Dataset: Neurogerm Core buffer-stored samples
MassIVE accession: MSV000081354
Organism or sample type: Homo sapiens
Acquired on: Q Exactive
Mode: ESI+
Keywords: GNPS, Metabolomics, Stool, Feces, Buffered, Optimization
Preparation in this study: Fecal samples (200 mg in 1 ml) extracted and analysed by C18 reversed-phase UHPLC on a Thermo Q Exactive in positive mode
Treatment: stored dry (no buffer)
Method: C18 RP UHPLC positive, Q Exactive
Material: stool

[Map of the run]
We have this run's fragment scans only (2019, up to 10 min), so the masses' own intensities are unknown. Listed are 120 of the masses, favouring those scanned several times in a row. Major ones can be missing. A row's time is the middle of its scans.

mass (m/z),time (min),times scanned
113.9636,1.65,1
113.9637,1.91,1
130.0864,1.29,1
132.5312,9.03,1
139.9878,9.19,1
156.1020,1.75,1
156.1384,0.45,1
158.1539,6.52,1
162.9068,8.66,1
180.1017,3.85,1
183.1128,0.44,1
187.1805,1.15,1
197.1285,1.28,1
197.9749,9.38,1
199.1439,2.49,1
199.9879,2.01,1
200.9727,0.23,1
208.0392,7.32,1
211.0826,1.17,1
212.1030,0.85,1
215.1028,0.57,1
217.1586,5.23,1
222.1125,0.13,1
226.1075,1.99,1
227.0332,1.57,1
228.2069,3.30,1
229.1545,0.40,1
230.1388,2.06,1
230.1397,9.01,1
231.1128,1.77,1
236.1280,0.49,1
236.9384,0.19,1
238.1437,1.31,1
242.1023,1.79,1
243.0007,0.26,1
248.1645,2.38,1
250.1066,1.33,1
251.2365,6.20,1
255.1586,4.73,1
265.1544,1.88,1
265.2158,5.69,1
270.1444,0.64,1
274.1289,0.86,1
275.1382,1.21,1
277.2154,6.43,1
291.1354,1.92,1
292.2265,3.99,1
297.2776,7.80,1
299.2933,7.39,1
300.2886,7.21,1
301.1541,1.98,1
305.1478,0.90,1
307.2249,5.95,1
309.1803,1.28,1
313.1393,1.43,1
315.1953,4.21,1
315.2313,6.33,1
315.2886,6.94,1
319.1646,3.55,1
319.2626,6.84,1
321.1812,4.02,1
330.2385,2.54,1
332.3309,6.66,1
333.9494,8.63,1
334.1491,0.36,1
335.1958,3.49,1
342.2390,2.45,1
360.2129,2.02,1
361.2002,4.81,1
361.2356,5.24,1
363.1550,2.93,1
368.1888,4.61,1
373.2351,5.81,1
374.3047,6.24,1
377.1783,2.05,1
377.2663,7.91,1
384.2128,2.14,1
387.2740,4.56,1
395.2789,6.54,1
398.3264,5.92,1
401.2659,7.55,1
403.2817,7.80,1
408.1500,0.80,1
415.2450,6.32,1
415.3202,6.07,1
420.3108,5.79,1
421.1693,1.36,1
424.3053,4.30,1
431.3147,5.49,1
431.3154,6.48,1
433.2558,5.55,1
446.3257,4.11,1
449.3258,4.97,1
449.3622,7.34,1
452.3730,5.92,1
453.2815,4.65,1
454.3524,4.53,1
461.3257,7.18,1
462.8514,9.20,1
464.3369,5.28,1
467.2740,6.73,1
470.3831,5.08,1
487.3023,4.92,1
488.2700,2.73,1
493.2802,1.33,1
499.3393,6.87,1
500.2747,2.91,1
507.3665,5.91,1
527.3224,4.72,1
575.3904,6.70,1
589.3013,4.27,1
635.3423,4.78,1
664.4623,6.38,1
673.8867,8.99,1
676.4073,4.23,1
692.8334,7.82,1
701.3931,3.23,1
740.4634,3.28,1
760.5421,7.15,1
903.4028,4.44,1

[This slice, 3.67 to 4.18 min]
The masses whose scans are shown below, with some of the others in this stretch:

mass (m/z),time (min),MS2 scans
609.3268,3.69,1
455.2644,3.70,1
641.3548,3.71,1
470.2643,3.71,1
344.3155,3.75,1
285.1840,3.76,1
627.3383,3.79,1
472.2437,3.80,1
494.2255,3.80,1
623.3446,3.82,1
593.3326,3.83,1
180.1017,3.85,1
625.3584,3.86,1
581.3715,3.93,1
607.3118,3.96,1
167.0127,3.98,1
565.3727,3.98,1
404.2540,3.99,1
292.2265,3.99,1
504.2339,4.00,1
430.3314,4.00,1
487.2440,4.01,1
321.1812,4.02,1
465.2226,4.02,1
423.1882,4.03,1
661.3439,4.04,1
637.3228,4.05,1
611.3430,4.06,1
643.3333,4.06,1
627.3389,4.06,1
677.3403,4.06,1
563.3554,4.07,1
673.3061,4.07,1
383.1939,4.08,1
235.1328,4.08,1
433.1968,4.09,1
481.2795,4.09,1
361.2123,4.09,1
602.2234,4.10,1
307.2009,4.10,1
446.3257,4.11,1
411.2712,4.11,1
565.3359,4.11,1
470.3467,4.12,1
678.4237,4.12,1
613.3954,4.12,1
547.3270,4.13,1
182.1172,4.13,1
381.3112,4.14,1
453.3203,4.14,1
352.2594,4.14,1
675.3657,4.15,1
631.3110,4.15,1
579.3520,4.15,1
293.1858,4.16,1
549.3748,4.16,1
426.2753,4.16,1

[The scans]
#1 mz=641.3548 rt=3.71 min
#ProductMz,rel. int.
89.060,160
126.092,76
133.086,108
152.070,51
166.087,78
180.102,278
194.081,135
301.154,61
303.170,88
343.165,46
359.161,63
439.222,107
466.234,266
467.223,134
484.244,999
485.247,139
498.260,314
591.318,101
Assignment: Best ion formula, uncertain: C34H49N4O8+. This ion alone may not settle the call.
Annotated peaks: 591.318 C33H43N4O6+; 498.260 C27H36N3O6+; 484.244 C26H34N3O6+; 467.223 C31H31O4+; 466.234 C26H32N3O5+; 439.222 C25H31N2O5+; 359.161 C19H23N2O5+; 343.165 C19H23N2O4+; 303.170 C17H23N2O3+; 301.154 C17H21N2O3+; 194.081 C10H12NO3+; 180.102 C10H14NO2+; 166.087 C9H12NO2+; 152.070 C8H10NO2+; 126.092 C7H12NO+

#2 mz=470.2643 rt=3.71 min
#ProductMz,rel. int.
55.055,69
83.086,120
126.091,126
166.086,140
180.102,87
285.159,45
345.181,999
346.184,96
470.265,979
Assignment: Best ion formula, uncertain: C26H36N3O5+. Possibly formed in the source.
Annotated peaks: 470.265 precursor; 345.181 C19H25N2O4+; 285.159 C17H21N2O2+; 180.102 C10H14NO2+; 166.086 C9H12NO2+; 126.091 C7H12NO+; 83.086 C6H11+; 55.055 C4H7+

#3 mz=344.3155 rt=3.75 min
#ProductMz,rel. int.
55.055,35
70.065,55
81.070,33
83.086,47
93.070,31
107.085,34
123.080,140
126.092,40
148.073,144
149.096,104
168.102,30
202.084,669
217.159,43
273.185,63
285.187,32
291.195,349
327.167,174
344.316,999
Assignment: Small ions: 126.092 C7H12NO+, 107.085 C8H11+, 83.086 C6H11+, 70.065 C4H8N+, 55.055 C4H7+.

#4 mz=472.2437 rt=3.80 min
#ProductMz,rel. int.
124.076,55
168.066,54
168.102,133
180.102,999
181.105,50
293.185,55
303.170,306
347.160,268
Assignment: Ranked ion formulas (unconfirmed): C25H34N3O6+, score 0.33.

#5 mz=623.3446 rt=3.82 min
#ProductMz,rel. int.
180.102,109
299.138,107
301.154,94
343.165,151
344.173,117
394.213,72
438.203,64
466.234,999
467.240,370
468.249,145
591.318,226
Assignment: Best ion formula, uncertain: C34H47N4O7+.
Annotated peaks: 591.318 C33H43N4O6+ (CH4O lost); 468.249 C26H34N3O5+; 466.234 C26H32N3O5+; 438.203 C24H28N3O5+; 394.213 C23H28N3O3+; 344.173 C19H24N2O4+•; 343.165 C19H23N2O4+; 301.154 C17H21N2O3+; 299.138 C17H19N2O3+; 180.102 C10H14NO2+

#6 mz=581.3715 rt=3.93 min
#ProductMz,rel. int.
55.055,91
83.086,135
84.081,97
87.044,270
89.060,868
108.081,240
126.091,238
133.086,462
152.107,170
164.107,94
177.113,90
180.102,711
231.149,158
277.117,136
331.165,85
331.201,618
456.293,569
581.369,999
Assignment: Small ions: 164.107 C10H14NO+, 108.081 C7H10N+, 89.060 C4H9O2+, 87.044 C4H7O2+, 84.081 C5H10N+, 83.086 C6H11+, 55.055 C4H7+. Possible markers: 89.060 (polyethylene glycol unit).

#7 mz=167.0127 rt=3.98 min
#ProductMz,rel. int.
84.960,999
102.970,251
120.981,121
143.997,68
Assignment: Reads as inorganic or metal-containing ion.

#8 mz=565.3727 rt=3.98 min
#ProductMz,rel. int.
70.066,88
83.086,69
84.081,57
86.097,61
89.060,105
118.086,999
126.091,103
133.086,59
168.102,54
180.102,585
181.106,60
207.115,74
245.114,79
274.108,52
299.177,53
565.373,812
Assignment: Small ions: 133.086 C6H13O3+, 118.086 C5H12NO2+, 89.060 C4H9O2+, 86.097 C5H12N+, 84.081 C5H10N+, 83.086 C6H11+, 70.066 C4H8N+.

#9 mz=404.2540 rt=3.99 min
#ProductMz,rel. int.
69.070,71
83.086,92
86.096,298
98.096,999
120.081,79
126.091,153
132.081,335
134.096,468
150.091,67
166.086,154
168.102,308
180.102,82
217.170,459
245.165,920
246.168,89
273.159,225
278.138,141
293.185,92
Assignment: Small ions: 134.096 C9H12N+, 132.081 C9H10N+, 120.081 C8H10N+, 98.096 C6H12N+, 86.096 C5H12N+, 83.086 C6H11+, 69.070 C5H9+. Possible markers: 86.096 (leucine or isoleucine immonium). Ranked ion formulas (unconfirmed): C22H34N3O4+, score 0.42.

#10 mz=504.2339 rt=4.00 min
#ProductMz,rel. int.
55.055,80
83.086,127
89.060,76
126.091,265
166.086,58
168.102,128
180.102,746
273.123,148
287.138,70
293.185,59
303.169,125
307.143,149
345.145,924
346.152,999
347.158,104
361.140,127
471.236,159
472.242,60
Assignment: Small ions: 126.091 C7H12NO+, 89.060 C4H9O2+, 83.086 C6H11+, 55.055 C4H7+.

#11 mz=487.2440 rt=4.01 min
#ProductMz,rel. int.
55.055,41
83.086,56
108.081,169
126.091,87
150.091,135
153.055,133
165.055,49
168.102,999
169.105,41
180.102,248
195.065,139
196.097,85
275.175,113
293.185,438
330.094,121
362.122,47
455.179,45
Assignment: Small ions: 153.055 C8H9O3+, 108.081 C7H10N+, 83.086 C6H11+. Ranked ion formulas (unconfirmed): C26H35N2O7+, score 0.23.

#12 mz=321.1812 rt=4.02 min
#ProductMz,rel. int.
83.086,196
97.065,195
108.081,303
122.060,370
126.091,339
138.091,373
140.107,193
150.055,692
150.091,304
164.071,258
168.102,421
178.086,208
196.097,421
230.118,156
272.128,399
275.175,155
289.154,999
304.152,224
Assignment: Best ion formula, uncertain: C17H25N2O4+. This spectrum alone may not be enough to confirm it.
Annotated peaks: 289.154 C16H21N2O3+ (CH4O lost); 275.175 C16H23N2O2+ (CH2O2 lost); 272.128 C16H18NO3+; 230.118 C14H16NO2+ (C3H9NO2 lost); 196.097 C10H14NO3+; 178.086 C10H12NO2+; 168.102 C9H14NO2+; 164.071 C9H10NO2+; 150.091 C9H12NO+; 150.055 C8H8NO2+; 140.107 C8H14NO+; 138.091 C8H12NO+; 126.091 C7H12NO+; 122.060 C7H8NO+; 108.081 C7H10N+; 97.065 C6H9O+; 83.086 C6H11+

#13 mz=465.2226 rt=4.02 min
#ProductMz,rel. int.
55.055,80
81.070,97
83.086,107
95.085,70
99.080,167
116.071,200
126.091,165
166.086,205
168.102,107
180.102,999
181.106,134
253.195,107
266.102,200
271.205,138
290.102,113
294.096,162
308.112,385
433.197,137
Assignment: Losses from the precursor: CH4O to 433.197. Small ions: 116.071 C5H10NO2+, 95.085 C7H11+, 83.086 C6H11+, 81.070 C6H9+, 55.055 C4H7+. Ranked ion formulas (unconfirmed): C23H33N2O8+, score 0.25.

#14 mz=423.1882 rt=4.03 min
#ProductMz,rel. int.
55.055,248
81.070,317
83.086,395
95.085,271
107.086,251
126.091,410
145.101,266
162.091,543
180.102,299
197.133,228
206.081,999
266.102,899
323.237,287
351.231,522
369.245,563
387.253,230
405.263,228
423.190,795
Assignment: Small ions: 145.101 C11H13+, 126.091 C7H12NO+, 107.086 C8H11+, 95.085 C7H11+, 83.086 C6H11+, 81.070 C6H9+, 55.055 C4H7+.

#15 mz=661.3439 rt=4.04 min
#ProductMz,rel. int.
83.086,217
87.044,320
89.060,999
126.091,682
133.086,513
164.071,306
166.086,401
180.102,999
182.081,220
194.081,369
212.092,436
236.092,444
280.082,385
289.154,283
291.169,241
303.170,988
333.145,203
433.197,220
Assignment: Best ion formula, uncertain: C33H49N4O10+.
Annotated peaks: 433.197 C22H29N2O7+; 333.145 C17H21N2O5+; 303.170 C17H23N2O3+; 291.169 C16H23N2O3+; 289.154 C16H21N2O3+; 280.082 C13H14NO6+; 236.092 C12H14NO4+; 212.092 C10H14NO4+; 194.081 C10H12NO3+; 182.081 C9H12NO3+; 180.102 C10H14NO2+; 166.086 C9H12NO2+; 164.071 C9H10NO2+; 133.086 C6H13O3+; 126.091 C7H12NO+; 89.060 C4H9O2+; 87.044 C4H7O2+; 83.086 C6H11+

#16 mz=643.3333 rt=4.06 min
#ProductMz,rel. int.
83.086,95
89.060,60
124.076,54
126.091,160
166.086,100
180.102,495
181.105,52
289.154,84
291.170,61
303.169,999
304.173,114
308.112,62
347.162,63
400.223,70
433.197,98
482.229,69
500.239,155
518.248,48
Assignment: Ion C33H47N4O9+, likely [M+H]+ of C33H46N4O9; structure open. This scan alone may not settle the call.
Annotated peaks: 518.248 C26H36N3O8+; 500.239 C26H34N3O7+; 482.229 C26H32N3O6+; 433.197 C22H29N2O7+; 400.223 C22H30N3O4+; 303.169 C17H23N2O3+; 291.170 C16H23N2O3+; 289.154 C16H21N2O3+; 180.102 C10H14NO2+; 166.086 C9H12NO2+; 126.091 C7H12NO+; 124.076 C7H10NO+; 83.086 C6H11+

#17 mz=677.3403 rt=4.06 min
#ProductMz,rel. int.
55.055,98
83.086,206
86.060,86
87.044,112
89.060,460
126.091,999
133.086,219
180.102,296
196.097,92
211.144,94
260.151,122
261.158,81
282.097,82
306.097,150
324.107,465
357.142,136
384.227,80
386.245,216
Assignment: Small ions: 89.060 C4H9O2+, 87.044 C4H7O2+, 86.060 C4H8NO+, 83.086 C6H11+, 55.055 C4H7+. Possible markers: 89.060 (polyethylene glycol unit).

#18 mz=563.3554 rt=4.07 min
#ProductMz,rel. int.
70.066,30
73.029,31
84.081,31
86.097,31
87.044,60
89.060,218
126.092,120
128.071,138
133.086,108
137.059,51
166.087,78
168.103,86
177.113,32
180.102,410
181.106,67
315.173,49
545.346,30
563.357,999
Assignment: Small ions: 168.103 C9H14NO2+, 166.087 C9H12NO2+, 133.086 C6H13O3+, 126.092 C7H12NO+, 89.060 C4H9O2+, 87.044 C4H7O2+, 86.097 C5H12N+, 84.081 C5H10N+, 73.029 C3H5O2+, 70.066 C4H8N+. Possible markers: 133.086 (polyethylene glycol unit), 89.060 (polyethylene glycol unit).

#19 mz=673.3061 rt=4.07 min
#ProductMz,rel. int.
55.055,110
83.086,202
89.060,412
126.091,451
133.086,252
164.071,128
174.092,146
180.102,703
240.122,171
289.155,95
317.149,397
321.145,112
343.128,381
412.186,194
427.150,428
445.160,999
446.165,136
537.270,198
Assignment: Small ions: 89.060 C4H9O2+, 83.086 C6H11+, 55.055 C4H7+. Possible markers: 89.060 (polyethylene glycol unit).

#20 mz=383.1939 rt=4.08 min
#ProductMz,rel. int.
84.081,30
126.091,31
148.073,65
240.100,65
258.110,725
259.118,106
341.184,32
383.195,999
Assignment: Best ion formula, uncertain: C22H27N2O4+. This scan alone may not settle the call.

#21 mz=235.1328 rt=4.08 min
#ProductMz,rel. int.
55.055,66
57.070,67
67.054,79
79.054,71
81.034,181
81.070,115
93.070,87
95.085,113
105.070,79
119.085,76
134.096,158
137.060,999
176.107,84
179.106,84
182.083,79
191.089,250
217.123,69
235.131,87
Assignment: Ion C14H19O3+, likely [M+H]+ of C14H18O3; structure open.
Annotated peaks: 235.131 precursor; 217.123 C14H17O2+ (H2O lost); 179.106 C11H15O2+ (C3H4O lost); 137.060 C8H9O2+ (C6H10O lost); 119.085 C9H11+; 105.070 C8H9+; 95.085 C7H11+; 93.070 C7H9+; 81.070 C6H9+; 81.034 C5H5O+; 79.054 C6H7+; 67.054 C5H7+; 57.070 C4H9+; 55.055 C4H7+

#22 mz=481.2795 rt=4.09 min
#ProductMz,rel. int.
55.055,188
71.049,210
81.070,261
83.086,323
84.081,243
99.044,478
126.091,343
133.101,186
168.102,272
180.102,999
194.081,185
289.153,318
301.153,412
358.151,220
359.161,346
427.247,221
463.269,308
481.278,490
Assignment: Losses from the precursor: H2O to 463.269, 3 H2O to 427.247. Small ions: 133.101 C10H13+, 84.081 C5H10N+, 83.086 C6H11+, 81.070 C6H9+, 71.049 C4H7O+, 55.055 C4H7+. Possible markers: 84.081 (lysine or pipecolate immonium). Ranked ion formulas (unconfirmed): C27H37N4O4+, score 0.10.

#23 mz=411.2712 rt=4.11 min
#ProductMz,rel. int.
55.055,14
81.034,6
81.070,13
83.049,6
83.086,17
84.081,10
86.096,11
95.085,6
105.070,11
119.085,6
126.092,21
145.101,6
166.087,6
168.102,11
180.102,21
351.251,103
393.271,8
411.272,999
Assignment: Losses from the precursor: C2H4O2 to 351.251. Small ions: 145.101 C11H13+, 126.092 C7H12NO+, 119.085 C9H11+, 105.070 C8H9+, 95.085 C7H11+, 86.096 C5H12N+, 84.081 C5H10N+, 83.086 C6H11+, 81.070 C6H9+, 81.034 C5H5O+, 55.055 C4H7+.

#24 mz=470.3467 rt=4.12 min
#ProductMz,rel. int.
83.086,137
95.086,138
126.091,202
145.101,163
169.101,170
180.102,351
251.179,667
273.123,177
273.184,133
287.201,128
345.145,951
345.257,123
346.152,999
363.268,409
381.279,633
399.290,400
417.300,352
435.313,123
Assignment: Best ion formula, uncertain: C26H48NO6+. Class: Steroids and steroid derivatives.
Annotated peaks: 435.313 C26H43O5+ (H2O + NH3 lost); 417.300 C26H41O4+ (2 H2O + NH3 lost); 399.290 C26H39O3+; 381.279 C26H37O2+; 251.179 C19H23+; 180.102 C10H14NO2+; 169.101 C13H13+; 145.101 C11H13+; 95.086 C7H11+; 83.086 C6H11+

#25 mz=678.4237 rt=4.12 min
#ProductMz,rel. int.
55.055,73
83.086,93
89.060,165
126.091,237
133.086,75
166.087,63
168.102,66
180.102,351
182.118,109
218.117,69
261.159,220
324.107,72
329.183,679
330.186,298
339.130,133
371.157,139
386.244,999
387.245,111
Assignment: Small ions: 89.060 C4H9O2+, 83.086 C6H11+, 55.055 C4H7+. Possible markers: 89.060 (polyethylene glycol unit).

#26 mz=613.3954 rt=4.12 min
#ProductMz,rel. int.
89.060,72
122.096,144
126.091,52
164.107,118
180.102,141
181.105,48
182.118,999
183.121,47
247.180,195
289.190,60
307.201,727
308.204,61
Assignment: Possibly a dimer of the ion at 307.201. Small ions: 122.096 C8H12N+, 89.060 C4H9O2+.

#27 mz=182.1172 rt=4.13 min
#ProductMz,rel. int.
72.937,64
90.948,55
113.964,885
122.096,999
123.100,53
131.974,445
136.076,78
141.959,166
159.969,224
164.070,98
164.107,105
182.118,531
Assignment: Ion C10H16NO2+, likely [M+H]+ of C10H15NO2; structure open.

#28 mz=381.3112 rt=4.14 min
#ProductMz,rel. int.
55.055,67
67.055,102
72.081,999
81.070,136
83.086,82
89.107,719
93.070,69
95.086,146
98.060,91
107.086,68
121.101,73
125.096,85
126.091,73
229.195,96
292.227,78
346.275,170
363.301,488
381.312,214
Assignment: Ion C22H41N2O3+, likely [M+H]+ of C22H40N2O3; structure open.
Possible structures for C22H40N2O3 [M+H]+ (probability): CCCCCC(O)C=CC1CCC(=O)C1CCCCC(=O)NCCCCN (in silico) (0.11); other (0.89)
Annotated peaks: 381.312 precursor; 363.301 C22H39N2O2+ (H2O lost); 346.275 C22H36NO2+ (H2O + NH3 lost); 292.227 C18H30NO2+ (C4H11NO lost); 126.091 C7H12NO+; 125.096 C8H13O+; 121.101 C9H13+; 107.086 C8H11+; 98.060 C5H8NO+; 95.086 C7H11+; 93.070 C7H9+; 89.107 C4H13N2+; 83.086 C6H11+; 81.070 C6H9+; 72.081 C4H10N+; 67.055 C5H7+; 55.055 C4H7+

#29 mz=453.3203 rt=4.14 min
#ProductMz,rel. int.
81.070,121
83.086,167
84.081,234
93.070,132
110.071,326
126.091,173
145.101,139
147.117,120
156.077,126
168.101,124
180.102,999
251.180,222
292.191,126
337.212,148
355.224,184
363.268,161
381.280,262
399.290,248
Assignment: Losses from the precursor: 3 H2O to 399.290. Small ions: 147.117 C11H15+, 145.101 C11H13+, 110.071 C5H8N3+, 93.070 C7H9+, 84.081 C5H10N+, 83.086 C6H11+, 81.070 C6H9+. Possible markers: 110.071 (histidine immonium), 84.081 (lysine or pipecolate immonium).

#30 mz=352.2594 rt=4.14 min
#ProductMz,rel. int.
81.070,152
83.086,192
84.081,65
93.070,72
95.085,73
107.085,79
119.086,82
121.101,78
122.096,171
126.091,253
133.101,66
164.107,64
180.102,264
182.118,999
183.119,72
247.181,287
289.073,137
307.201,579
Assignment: Best ion formula, uncertain: C19H34N3O3+. This scan alone may not settle the call.
Annotated peaks: 307.201 C17H27N2O3+ (C2H7N lost); 247.181 C15H23N2O+; 182.118 C10H16NO2+; 180.102 C10H14NO2+; 164.107 C10H14NO+; 133.101 C10H13+; 126.091 C7H12NO+; 122.096 C8H12N+; 121.101 C9H13+; 119.086 C9H11+; 107.085 C8H11+; 95.085 C7H11+; 93.070 C7H9+; 84.081 C5H10N+; 83.086 C6H11+; 81.070 C6H9+

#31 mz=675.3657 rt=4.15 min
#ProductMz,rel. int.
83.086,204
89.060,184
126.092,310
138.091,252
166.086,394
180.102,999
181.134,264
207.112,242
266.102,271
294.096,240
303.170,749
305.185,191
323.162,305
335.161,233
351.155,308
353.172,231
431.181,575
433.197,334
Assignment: Small ions: 126.092 C7H12NO+, 89.060 C4H9O2+, 83.086 C6H11+. Possible markers: 89.060 (polyethylene glycol unit).

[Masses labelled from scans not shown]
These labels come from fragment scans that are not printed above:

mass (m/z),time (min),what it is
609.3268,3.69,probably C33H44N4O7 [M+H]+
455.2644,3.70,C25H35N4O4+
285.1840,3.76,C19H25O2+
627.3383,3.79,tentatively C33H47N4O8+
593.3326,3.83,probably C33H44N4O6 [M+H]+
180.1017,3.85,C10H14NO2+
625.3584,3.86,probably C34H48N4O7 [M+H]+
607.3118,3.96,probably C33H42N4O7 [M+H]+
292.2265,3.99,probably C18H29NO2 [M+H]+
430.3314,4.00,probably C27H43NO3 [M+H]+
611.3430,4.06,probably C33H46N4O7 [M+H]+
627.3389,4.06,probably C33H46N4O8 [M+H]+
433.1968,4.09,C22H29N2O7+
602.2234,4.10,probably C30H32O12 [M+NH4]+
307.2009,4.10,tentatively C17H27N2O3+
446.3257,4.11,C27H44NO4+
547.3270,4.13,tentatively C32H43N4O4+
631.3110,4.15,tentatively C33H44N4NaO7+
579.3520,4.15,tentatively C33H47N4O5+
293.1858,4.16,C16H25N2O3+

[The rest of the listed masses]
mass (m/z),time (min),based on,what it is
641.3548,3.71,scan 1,tentatively C34H49N4O8+
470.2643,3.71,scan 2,tentatively C26H36N3O5+
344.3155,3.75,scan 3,no label
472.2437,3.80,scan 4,no label
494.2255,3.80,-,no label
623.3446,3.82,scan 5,tentatively C34H47N4O7+
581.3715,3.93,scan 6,no label
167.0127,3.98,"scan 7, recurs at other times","probably an inorganic or metal-containing ion (perhaps background, or a peak's tail)"
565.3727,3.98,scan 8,no label
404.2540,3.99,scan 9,no label
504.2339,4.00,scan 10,no label
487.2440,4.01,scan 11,no label
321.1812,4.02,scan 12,tentatively C17H25N2O4+
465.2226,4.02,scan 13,no label
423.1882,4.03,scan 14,no label
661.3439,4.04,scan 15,tentatively C33H49N4O10+
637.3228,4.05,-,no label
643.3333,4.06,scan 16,probably C33H46N4O9 [M+H]+
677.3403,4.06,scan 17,no label
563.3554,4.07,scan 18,no label
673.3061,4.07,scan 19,no label
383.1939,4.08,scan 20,tentatively C22H27N2O4+
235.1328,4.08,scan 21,probably C14H18O3 [M+H]+
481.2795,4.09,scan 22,no label
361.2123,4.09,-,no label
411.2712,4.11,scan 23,no label
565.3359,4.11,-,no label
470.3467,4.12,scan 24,tentatively C26H48NO6+
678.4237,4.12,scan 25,no label
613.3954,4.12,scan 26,no label
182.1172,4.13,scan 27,probably C10H15NO2 [M+H]+
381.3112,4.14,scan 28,probably C22H40N2O3 [M+H]+
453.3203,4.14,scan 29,no label
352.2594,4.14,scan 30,tentatively C19H34N3O3+
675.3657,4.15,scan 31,no label
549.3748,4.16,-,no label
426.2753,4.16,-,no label